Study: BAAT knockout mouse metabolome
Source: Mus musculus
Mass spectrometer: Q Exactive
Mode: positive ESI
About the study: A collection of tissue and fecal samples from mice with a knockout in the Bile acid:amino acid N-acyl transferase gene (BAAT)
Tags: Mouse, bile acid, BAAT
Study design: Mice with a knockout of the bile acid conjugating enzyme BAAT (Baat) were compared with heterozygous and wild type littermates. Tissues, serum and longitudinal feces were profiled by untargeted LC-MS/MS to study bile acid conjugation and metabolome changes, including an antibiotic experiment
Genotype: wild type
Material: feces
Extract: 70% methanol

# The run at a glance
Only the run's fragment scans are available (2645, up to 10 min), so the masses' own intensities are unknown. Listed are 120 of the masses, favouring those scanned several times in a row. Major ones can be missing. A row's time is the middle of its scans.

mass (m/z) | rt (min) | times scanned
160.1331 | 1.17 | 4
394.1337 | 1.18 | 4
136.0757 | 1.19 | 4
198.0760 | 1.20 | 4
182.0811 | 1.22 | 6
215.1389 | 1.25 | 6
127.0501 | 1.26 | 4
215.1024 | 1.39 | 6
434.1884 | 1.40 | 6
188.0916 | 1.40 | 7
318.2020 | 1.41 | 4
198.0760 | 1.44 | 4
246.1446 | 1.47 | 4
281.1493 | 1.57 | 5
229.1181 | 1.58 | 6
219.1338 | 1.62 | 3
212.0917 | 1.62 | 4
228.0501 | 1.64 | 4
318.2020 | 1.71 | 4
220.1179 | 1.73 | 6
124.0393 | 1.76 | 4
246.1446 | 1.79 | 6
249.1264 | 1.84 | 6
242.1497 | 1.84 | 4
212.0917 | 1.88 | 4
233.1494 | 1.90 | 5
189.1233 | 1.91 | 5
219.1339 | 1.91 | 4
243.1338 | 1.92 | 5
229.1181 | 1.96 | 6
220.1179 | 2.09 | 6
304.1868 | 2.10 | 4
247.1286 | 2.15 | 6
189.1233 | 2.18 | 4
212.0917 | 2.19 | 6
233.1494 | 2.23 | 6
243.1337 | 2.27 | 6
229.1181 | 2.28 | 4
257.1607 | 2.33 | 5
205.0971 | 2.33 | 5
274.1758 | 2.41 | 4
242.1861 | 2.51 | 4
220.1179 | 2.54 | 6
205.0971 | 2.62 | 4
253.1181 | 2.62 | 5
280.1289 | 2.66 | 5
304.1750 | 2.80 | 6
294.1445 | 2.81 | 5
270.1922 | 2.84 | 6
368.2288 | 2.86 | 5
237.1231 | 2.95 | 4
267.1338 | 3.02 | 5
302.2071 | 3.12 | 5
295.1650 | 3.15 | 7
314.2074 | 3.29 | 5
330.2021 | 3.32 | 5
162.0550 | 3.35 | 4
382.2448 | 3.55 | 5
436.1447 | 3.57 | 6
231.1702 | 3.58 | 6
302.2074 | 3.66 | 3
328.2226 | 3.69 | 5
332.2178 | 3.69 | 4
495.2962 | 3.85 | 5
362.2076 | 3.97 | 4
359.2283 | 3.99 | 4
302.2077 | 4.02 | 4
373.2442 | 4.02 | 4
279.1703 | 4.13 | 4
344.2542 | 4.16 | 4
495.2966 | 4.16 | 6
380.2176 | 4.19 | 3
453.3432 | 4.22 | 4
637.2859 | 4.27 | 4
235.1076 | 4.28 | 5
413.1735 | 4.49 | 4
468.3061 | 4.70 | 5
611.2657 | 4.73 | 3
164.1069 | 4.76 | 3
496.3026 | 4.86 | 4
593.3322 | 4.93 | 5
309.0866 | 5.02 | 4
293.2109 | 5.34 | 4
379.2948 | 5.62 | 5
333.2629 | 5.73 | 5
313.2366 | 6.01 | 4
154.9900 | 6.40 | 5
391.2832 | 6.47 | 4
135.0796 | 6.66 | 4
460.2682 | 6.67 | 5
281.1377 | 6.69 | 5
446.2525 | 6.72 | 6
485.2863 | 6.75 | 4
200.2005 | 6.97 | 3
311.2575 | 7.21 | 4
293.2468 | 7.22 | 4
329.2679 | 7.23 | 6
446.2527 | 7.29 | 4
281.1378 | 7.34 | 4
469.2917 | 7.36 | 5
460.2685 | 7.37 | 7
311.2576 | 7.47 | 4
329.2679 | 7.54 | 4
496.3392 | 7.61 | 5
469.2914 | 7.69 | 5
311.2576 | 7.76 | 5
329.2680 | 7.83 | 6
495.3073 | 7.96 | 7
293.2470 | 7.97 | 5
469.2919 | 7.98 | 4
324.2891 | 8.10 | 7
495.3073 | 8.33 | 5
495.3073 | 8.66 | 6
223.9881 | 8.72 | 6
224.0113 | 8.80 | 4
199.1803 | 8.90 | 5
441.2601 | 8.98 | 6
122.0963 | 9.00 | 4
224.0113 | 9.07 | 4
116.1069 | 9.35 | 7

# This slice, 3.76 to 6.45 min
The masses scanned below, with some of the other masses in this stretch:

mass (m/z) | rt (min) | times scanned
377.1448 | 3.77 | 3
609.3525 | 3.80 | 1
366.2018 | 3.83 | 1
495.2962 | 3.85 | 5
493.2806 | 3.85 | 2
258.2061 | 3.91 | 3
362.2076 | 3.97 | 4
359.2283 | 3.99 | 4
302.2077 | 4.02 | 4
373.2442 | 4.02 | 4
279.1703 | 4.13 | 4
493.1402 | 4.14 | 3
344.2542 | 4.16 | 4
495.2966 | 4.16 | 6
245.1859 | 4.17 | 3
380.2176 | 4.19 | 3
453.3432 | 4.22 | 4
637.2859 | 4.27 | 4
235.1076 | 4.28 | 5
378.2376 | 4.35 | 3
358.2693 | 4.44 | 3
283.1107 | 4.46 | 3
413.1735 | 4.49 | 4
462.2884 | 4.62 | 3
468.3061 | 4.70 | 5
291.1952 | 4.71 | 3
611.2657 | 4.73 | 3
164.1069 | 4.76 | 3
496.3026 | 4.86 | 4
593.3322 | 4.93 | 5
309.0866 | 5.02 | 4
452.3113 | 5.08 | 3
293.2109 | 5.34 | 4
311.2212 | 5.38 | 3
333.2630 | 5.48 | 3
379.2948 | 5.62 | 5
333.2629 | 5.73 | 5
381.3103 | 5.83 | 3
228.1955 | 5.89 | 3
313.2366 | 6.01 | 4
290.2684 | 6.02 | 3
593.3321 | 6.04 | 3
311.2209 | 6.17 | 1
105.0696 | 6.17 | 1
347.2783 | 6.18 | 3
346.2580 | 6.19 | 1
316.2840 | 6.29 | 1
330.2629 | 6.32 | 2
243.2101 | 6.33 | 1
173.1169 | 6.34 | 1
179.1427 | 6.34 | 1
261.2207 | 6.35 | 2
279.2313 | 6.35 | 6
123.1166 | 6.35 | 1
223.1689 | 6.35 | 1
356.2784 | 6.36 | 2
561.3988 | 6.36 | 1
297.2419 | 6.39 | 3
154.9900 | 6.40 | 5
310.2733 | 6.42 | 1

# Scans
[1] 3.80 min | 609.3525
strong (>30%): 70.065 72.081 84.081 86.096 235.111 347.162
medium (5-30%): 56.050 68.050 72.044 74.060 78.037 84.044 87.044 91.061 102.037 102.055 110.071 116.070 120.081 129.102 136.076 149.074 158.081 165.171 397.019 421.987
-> Fragments with one fitting formula: 136.076 C8H10NO+, 129.102 C6H13N2O+, 120.081 C8H10N+, 116.070 C5H10NO2+, 110.071 C5H8N3+, 102.055 C4H8NO2+, 87.044 C4H7O2+, 86.096 C5H12N+, 84.081 C5H10N+, 84.044 C4H6NO+, 74.060 C3H8NO+, 72.081 C4H10N+, 72.044 C3H6NO+, 70.065 C4H8N+, 68.050 C4H6N+, 56.050 C3H6N+. Often a marker: 120.081 (phenylalanine immonium), 110.071 (histidine immonium), 86.096 (leucine or isoleucine immonium); isomers are possible. Formula: undetermined. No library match.

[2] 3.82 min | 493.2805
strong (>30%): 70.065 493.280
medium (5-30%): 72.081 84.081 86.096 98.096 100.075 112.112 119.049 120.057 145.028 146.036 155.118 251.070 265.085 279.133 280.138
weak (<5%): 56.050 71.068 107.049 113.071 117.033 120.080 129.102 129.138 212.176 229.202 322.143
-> Tentative composition C28H37N4O4+.
Chance of each structure for C28H36N4O4 [M+H]+: O=C1C2c3cc(ccc3OC2c2ccc(O)cc2)C2CC(O)=NCCCN1CCCCNCCCN2: 0.21; something else: 0.79
Assigned peaks: 56.050 C3H6N+; 70.065 C4H8N+; 72.081 C4H10N+; 84.081 C5H10N+; 86.096 C5H12N+; 98.096 C6H12N+; 100.075 C5H10NO+; 107.049 C7H7O+; 112.112 C7H14N+; 113.071 C5H9N2O+; 117.033 C8H5O+; 119.049 C8H7O+; 120.057 C8H8O+•; 120.080 C8H10N+; 129.102 C6H13N2O+; 129.138 C7H17N2+; 145.028 C9H5O2+; 146.036 C9H6O2+•; 155.118 C8H15N2O+; 212.176 C11H22N3O+; 229.202 C11H25N4O+; 251.070 C16H11O3+; 265.085 C17H13O3+; 279.133 C14H19N2O4+; 322.143 C20H20NO3+; 493.280 precursor

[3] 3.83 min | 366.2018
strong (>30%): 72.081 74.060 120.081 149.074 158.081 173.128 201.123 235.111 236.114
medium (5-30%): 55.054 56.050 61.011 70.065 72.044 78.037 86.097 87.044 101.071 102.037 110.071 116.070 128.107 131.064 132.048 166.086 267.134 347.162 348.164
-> Tentatively Val-Thr-Phe, CC(C)C(N)C(=O)NC(C(=O)NC(Cc1ccccc1)C(=O)O)C(C)O or a related isomer (C18H27N3O5, [M+H]+).
Assigned peaks: 55.054 C4H7+; 56.050 C3H6N+; 70.065 C4H8N+; 72.044 C3H6NO+; 72.081 C4H10N+; 74.060 C3H8NO+; 86.097 C5H12N+; 87.044 C4H7O2+; 101.071 C4H9N2O+; 110.071 C5H8N3+; 116.070 C5H10NO2+; 120.081 C8H10N+; 128.107 C7H14NO+; 158.081 C7H12NO3+; 166.086 C9H12NO2+; 173.128 C8H17N2O2+; 201.123 C9H17N2O3+; 235.111 C17H15O+; 267.134 C13H19N2O4+

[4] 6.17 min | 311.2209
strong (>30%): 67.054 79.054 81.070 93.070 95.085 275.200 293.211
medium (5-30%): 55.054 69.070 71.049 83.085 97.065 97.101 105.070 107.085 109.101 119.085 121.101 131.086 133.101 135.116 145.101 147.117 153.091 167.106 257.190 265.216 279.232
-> The ion is C18H31O4+. Likely class: Fatty Acyls.
Assigned peaks: 55.054 C4H7+; 67.054 C5H7+; 69.070 C5H9+; 71.049 C4H7O+; 79.054 C6H7+; 81.070 C6H9+; 83.085 C6H11+; 93.070 C7H9+; 95.085 C7H11+; 97.065 C6H9O+; 97.101 C7H13+; 105.070 C8H9+; 107.085 C8H11+; 109.101 C8H13+; 119.085 C9H11+; 121.101 C9H13+; 131.086 C10H11+; 133.101 C10H13+; 135.116 C10H15+; 145.101 C11H13+; 147.117 C11H15+; 153.091 C9H13O2+; 167.106 C10H15O2+; 257.190 C18H25O+; 265.216 C17H29O2+; 275.200 C18H27O2+; 293.211 C18H29O3+

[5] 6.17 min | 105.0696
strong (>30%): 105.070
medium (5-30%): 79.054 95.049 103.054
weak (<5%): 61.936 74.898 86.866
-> The ion is C8H9+.
Assigned peaks: 79.054 C6H7+; 105.070 precursor

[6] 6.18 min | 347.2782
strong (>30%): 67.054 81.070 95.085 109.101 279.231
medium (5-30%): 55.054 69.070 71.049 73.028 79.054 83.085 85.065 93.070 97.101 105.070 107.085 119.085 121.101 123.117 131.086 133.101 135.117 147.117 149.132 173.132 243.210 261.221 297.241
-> Likely formula C19H38O5 ([M+H]+, ion C19H39O5+).
Assigned peaks: 55.054 C4H7+; 67.054 C5H7+; 69.070 C5H9+; 71.049 C4H7O+; 73.028 C3H5O2+; 79.054 C6H7+; 81.070 C6H9+; 83.085 C6H11+; 85.065 C5H9O+; 93.070 C7H9+; 95.085 C7H11+; 97.101 C7H13+; 105.070 C8H9+; 107.085 C8H11+; 109.101 C8H13+; 119.085 C9H11+; 121.101 C9H13+; 123.117 C9H15+; 131.086 C10H11+; 133.101 C10H13+; 135.117 C10H15+; 147.117 C11H15+; 149.132 C11H17+; 173.132 C13H17+; 243.210 C18H27+; 261.221 C18H29O+; 279.231 C18H31O2+; 297.241 C18H33O3+

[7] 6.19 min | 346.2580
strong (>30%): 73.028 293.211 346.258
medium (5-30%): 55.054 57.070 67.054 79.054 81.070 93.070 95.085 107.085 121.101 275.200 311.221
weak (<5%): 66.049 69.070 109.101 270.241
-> The ion is C18H36NO5+.
Assigned peaks: 55.054 C4H7+; 57.070 C4H9+; 67.054 C5H7+; 73.028 C3H5O2+; 79.054 C6H7+; 81.070 C6H9+; 93.070 C7H9+; 95.085 C7H11+; 107.085 C8H11+; 109.101 C8H13+; 121.101 C9H13+; 275.200 C18H27O2+; 293.211 C18H29O3+; 311.221 C18H31O4+; 346.258 precursor

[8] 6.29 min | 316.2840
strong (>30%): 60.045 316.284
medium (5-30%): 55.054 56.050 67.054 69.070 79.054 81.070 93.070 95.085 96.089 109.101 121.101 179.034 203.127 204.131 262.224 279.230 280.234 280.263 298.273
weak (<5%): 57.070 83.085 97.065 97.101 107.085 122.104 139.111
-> Likely formula C18H37NO3 ([M+H]+, ion C18H38NO3+).
Assigned peaks: 55.054 C4H7+; 56.050 C3H6N+; 57.070 C4H9+; 60.045 C2H6NO+; 67.054 C5H7+; 69.070 C5H9+; 79.054 C6H7+; 81.070 C6H9+; 83.085 C6H11+; 93.070 C7H9+; 95.085 C7H11+; 97.065 C6H9O+; 97.101 C7H13+; 107.085 C8H11+; 109.101 C8H13+; 121.101 C9H13+; 139.111 C9H15O+; 280.263 C18H34NO+; 298.273 C18H36NO2+; 316.284 precursor

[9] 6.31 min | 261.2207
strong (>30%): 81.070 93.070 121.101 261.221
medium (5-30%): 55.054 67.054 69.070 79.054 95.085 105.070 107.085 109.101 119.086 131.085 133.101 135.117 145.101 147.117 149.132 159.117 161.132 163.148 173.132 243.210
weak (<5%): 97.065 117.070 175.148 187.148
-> The ion is C18H29O+.
Assigned peaks: 55.054 C4H7+; 67.054 C5H7+; 69.070 C5H9+; 79.054 C6H7+; 81.070 C6H9+; 93.070 C7H9+; 95.085 C7H11+; 97.065 C6H9O+; 105.070 C8H9+; 107.085 C8H11+; 109.101 C8H13+; 117.070 C9H9+; 119.086 C9H11+; 121.101 C9H13+; 131.085 C10H11+; 133.101 C10H13+; 135.117 C10H15+; 145.101 C11H13+; 147.117 C11H15+; 149.132 C11H17+; 159.117 C12H15+; 161.132 C12H17+; 163.148 C12H19+; 173.132 C13H17+; 175.148 C13H19+; 187.148 C14H19+; 243.210 C18H27+; 261.221 precursor

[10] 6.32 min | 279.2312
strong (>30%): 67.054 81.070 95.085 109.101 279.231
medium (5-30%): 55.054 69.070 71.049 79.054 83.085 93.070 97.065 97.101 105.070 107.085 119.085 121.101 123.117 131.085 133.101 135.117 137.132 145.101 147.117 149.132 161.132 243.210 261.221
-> The ion is C18H31O2+.
Assigned peaks: 55.054 C4H7+; 67.054 C5H7+; 69.070 C5H9+; 71.049 C4H7O+; 79.054 C6H7+; 81.070 C6H9+; 83.085 C6H11+; 93.070 C7H9+; 95.085 C7H11+; 97.065 C6H9O+; 97.101 C7H13+; 105.070 C8H9+; 107.085 C8H11+; 109.101 C8H13+; 119.085 C9H11+; 121.101 C9H13+; 123.117 C9H15+; 131.085 C10H11+; 133.101 C10H13+; 135.117 C10H15+; 137.132 C10H17+; 145.101 C11H13+; 147.117 C11H15+; 149.132 C11H17+; 161.132 C12H17+; 243.210 C18H27+; 261.221 C18H29O+; 279.231 precursor

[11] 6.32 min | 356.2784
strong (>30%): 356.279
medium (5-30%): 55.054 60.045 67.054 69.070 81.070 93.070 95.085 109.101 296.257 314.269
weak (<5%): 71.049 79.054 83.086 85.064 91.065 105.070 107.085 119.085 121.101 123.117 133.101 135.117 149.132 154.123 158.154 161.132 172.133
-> The ion is C20H38NO4+.
Assigned peaks: 55.054 C4H7+; 60.045 C2H6NO+; 67.054 C5H7+; 69.070 C5H9+; 71.049 C4H7O+; 79.054 C6H7+; 81.070 C6H9+; 83.086 C6H11+; 85.064 C5H9O+; 93.070 C7H9+; 95.085 C7H11+; 105.070 C8H9+; 107.085 C8H11+; 109.101 C8H13+; 119.085 C9H11+; 121.101 C9H13+; 123.117 C9H15+; 133.101 C10H13+; 135.117 C10H15+; 149.132 C11H17+; 154.123 C9H16NO+; 158.154 C9H20NO+; 161.132 C12H17+; 172.133 C9H18NO2+; 296.257 C18H34NO2+; 314.269 C18H36NO3+; 356.279 precursor

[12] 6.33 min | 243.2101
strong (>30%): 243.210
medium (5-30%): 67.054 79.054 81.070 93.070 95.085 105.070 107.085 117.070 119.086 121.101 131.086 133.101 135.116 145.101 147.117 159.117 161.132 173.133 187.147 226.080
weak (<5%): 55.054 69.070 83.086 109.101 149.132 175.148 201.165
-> The ion is C18H27+.
Assigned peaks: 55.054 C4H7+; 67.054 C5H7+; 69.070 C5H9+; 79.054 C6H7+; 81.070 C6H9+; 83.086 C6H11+; 93.070 C7H9+; 95.085 C7H11+; 105.070 C8H9+; 107.085 C8H11+; 109.101 C8H13+; 117.070 C9H9+; 119.086 C9H11+; 121.101 C9H13+; 131.086 C10H11+; 133.101 C10H13+; 135.116 C10H15+; 145.101 C11H13+; 147.117 C11H15+; 149.132 C11H17+; 159.117 C12H15+; 161.132 C12H17+; 173.133 C13H17+; 175.148 C13H19+; 187.147 C14H19+; 243.210 precursor

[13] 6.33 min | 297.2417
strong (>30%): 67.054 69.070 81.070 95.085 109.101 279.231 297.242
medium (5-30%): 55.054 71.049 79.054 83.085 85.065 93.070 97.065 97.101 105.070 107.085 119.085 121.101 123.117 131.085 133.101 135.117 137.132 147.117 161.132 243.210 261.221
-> The ion is C18H33O3+.
Assigned peaks: 55.054 C4H7+; 67.054 C5H7+; 69.070 C5H9+; 71.049 C4H7O+; 79.054 C6H7+; 81.070 C6H9+; 83.085 C6H11+; 85.065 C5H9O+; 93.070 C7H9+; 95.085 C7H11+; 97.065 C6H9O+; 97.101 C7H13+; 105.070 C8H9+; 107.085 C8H11+; 109.101 C8H13+; 119.085 C9H11+; 121.101 C9H13+; 123.117 C9H15+; 131.085 C10H11+; 133.101 C10H13+; 135.117 C10H15+; 137.132 C10H17+; 147.117 C11H15+; 161.132 C12H17+; 243.210 C18H27+; 261.221 C18H29O+; 279.231 C18H31O2+; 297.242 precursor

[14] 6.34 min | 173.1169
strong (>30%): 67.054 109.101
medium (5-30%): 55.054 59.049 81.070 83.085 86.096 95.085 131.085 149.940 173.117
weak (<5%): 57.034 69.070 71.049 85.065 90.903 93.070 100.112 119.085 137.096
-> The ion is C9H17O3+.
Assigned peaks: 55.054 C4H7+; 59.049 C3H7O+; 67.054 C5H7+; 81.070 C6H9+; 83.085 C6H11+; 95.085 C7H11+; 109.101 C8H13+; 119.085 C9H11+; 173.117 precursor

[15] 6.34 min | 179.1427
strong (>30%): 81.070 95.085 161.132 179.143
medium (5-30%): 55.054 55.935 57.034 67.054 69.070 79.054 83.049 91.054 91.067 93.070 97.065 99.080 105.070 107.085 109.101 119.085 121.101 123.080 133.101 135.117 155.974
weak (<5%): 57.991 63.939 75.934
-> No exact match. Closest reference: 12-Hydroxy lauric acid, O=C(O)CCCCCCCCCCCO ([M+H-2H2O]+ 181.1587), shifted by -2.0157 (-H2). Ion formula C12H19O+. The link is tentative.
Assigned peaks: 55.054 C4H7+; 57.034 C3H5O+; 67.054 C5H7+; 69.070 C5H9+; 79.054 C6H7+; 81.070 C6H9+; 83.049 C5H7O+; 91.054 C7H7+; 93.070 C7H9+; 95.085 C7H11+; 97.065 C6H9O+; 99.080 C6H11O+; 105.070 C8H9+; 107.085 C8H11+; 109.101 C8H13+; 119.085 C9H11+; 121.101 C9H13+; 123.080 C8H11O+; 133.101 C10H13+; 135.117 C10H15+; 161.132 C12H17+; 179.143 precursor

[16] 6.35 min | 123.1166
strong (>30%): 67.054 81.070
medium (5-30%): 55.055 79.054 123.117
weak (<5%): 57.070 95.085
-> The ion is C9H15+.
Assigned peaks: 55.055 C4H7+; 67.054 C5H7+; 79.054 C6H7+; 81.070 C6H9+; 95.085 C7H11+; 123.117 precursor

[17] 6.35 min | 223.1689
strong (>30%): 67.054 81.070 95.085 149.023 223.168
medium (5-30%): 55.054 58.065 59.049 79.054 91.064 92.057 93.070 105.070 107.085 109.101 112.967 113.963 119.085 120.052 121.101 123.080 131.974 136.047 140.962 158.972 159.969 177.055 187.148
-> The ion is C14H23O2+.
Chance of each structure for C14H22O2 [M+H]+: C=CC1CCC2C(OC(C)=O)CCCC12C: 0.08; CCC1=CCC2C(OC(C)=O)CCCC12C: 0.06; Rishitin, C=C(C)C1CCC2=C(C1)C(C)C(O)C(O)C2: 0.06; C=C(C)C(=O)OC1CC2CCC1(C)C2(C)C: 0.05; something else: 0.75
Assigned peaks: 55.054 C4H7+; 59.049 C3H7O+; 67.054 C5H7+; 79.054 C6H7+; 81.070 C6H9+; 93.070 C7H9+; 95.085 C7H11+; 105.070 C8H9+; 107.085 C8H11+; 109.101 C8H13+; 119.085 C9H11+; 121.101 C9H13+; 123.080 C8H11O+; 187.148 C14H19+; 223.168 precursor

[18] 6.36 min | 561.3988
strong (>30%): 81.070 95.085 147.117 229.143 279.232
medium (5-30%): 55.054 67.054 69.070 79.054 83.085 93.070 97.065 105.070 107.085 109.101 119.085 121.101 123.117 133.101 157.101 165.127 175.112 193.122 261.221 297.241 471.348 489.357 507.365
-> Likely formula C30H56O9 ([M+H]+, ion C30H57O9+).
Assigned peaks: 55.054 C4H7+; 67.054 C5H7+; 69.070 C5H9+; 79.054 C6H7+; 81.070 C6H9+; 83.085 C6H11+; 93.070 C7H9+; 95.085 C7H11+; 97.065 C6H9O+; 105.070 C8H9+; 107.085 C8H11+; 109.101 C8H13+; 119.085 C9H11+; 121.101 C9H13+; 123.117 C9H15+; 133.101 C10H13+; 147.117 C11H15+; 157.101 C12H13+; 165.127 C11H17O+; 175.112 C12H15O+; 193.122 C12H17O2+; 229.143 C12H21O4+; 261.221 C18H29O+; 279.232 C18H31O2+; 297.241 C18H33O3+; 471.348 C30H47O4+; 489.357 C30H49O5+

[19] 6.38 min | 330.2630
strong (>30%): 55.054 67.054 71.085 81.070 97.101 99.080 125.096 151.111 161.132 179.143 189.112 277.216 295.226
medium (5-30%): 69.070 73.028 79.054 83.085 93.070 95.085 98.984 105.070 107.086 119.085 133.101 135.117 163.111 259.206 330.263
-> Likely formula C18H32O4 ([M+NH4]+, ion C18H36NO4+).
Assigned peaks: 55.054 C4H7+; 67.054 C5H7+; 69.070 C5H9+; 71.085 C5H11+; 73.028 C3H5O2+; 79.054 C6H7+; 81.070 C6H9+; 83.085 C6H11+; 93.070 C7H9+; 95.085 C7H11+; 97.101 C7H13+; 99.080 C6H11O+; 105.070 C8H9+; 107.086 C8H11+; 119.085 C9H11+; 125.096 C8H13O+; 133.101 C10H13+; 135.117 C10H15+; 151.111 C10H15O+; 161.132 C12H17+; 163.111 C11H15O+; 179.143 C12H19O+; 189.112 C9H17O4+; 259.206 C18H27O+; 277.216 C18H29O2+; 295.226 C18H31O3+; 330.263 precursor

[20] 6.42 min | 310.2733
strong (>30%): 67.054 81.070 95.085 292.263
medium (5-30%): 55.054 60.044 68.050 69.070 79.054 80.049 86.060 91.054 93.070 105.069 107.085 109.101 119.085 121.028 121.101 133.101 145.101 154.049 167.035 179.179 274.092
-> The ion is C19H36NO2+.
Assigned peaks: 55.054 C4H7+; 60.044 C2H6NO+; 67.054 C5H7+; 68.050 C4H6N+; 69.070 C5H9+; 79.054 C6H7+; 80.049 C5H6N+; 81.070 C6H9+; 86.060 C4H8NO+; 91.054 C7H7+; 93.070 C7H9+; 95.085 C7H11+; 105.069 C8H9+; 107.085 C8H11+; 109.101 C8H13+; 119.085 C9H11+; 121.101 C9H13+; 133.101 C10H13+; 145.101 C11H13+; 179.179 C13H23+; 292.263 C19H34NO+

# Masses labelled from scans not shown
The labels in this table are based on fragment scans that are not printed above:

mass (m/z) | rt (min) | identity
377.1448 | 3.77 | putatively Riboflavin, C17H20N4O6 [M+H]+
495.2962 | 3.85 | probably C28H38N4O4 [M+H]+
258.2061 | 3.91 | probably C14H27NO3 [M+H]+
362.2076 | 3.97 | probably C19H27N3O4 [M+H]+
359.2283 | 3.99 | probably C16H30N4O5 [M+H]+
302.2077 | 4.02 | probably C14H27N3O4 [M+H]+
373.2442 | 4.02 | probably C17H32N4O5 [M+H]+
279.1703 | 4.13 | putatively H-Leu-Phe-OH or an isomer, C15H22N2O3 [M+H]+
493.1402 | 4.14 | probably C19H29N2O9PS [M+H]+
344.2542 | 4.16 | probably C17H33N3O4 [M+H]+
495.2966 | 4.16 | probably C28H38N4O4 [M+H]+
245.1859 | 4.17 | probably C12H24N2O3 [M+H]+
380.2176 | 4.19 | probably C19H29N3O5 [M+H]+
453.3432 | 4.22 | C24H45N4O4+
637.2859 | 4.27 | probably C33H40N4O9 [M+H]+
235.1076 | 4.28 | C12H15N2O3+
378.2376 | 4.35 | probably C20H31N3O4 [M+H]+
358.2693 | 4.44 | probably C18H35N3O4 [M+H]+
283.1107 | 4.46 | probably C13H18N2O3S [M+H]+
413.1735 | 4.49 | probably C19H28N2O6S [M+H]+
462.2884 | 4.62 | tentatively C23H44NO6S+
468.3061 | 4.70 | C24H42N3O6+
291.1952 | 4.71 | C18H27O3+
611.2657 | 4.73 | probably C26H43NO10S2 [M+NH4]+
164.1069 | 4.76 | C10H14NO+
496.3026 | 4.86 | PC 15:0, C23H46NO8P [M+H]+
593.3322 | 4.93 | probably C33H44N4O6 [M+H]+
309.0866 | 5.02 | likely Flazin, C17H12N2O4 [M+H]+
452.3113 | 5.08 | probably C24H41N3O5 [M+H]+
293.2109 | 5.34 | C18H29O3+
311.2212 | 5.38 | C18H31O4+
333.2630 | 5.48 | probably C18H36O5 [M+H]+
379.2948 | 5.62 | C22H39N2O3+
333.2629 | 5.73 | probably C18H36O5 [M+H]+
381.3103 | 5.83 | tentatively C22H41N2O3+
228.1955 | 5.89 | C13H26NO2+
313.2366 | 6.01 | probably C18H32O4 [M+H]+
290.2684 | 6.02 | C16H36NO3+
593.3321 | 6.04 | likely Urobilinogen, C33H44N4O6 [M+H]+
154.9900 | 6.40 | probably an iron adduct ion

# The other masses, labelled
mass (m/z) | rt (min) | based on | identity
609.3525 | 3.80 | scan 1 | unknown
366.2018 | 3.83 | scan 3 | tentatively Val-Thr-Phe or an isomer, C18H27N3O5 [M+H]+
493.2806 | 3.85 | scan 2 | tentatively C28H37N4O4+
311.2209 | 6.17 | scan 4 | C18H31O4+
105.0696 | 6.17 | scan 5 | C8H9+
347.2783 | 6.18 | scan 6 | probably C19H38O5 [M+H]+
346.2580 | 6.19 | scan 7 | C18H36NO5+
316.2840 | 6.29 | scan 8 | probably C18H37NO3 [M+H]+
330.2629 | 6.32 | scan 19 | probably C18H32O4 [M+NH4]+
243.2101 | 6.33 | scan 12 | C18H27+
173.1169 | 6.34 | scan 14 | C9H17O3+
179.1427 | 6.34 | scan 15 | C12H19O+
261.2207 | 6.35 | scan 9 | C18H29O+
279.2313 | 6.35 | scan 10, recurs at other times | C18H31O2+ (perhaps background, or a peak's tail)
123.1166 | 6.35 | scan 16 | C9H15+
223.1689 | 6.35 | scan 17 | C14H23O2+
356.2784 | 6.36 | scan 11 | C20H38NO4+
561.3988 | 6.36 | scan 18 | probably C30H56O9 [M+H]+
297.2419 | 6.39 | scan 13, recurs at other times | C18H33O3+ (perhaps background, or a peak's tail)
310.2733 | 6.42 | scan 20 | C19H36NO2+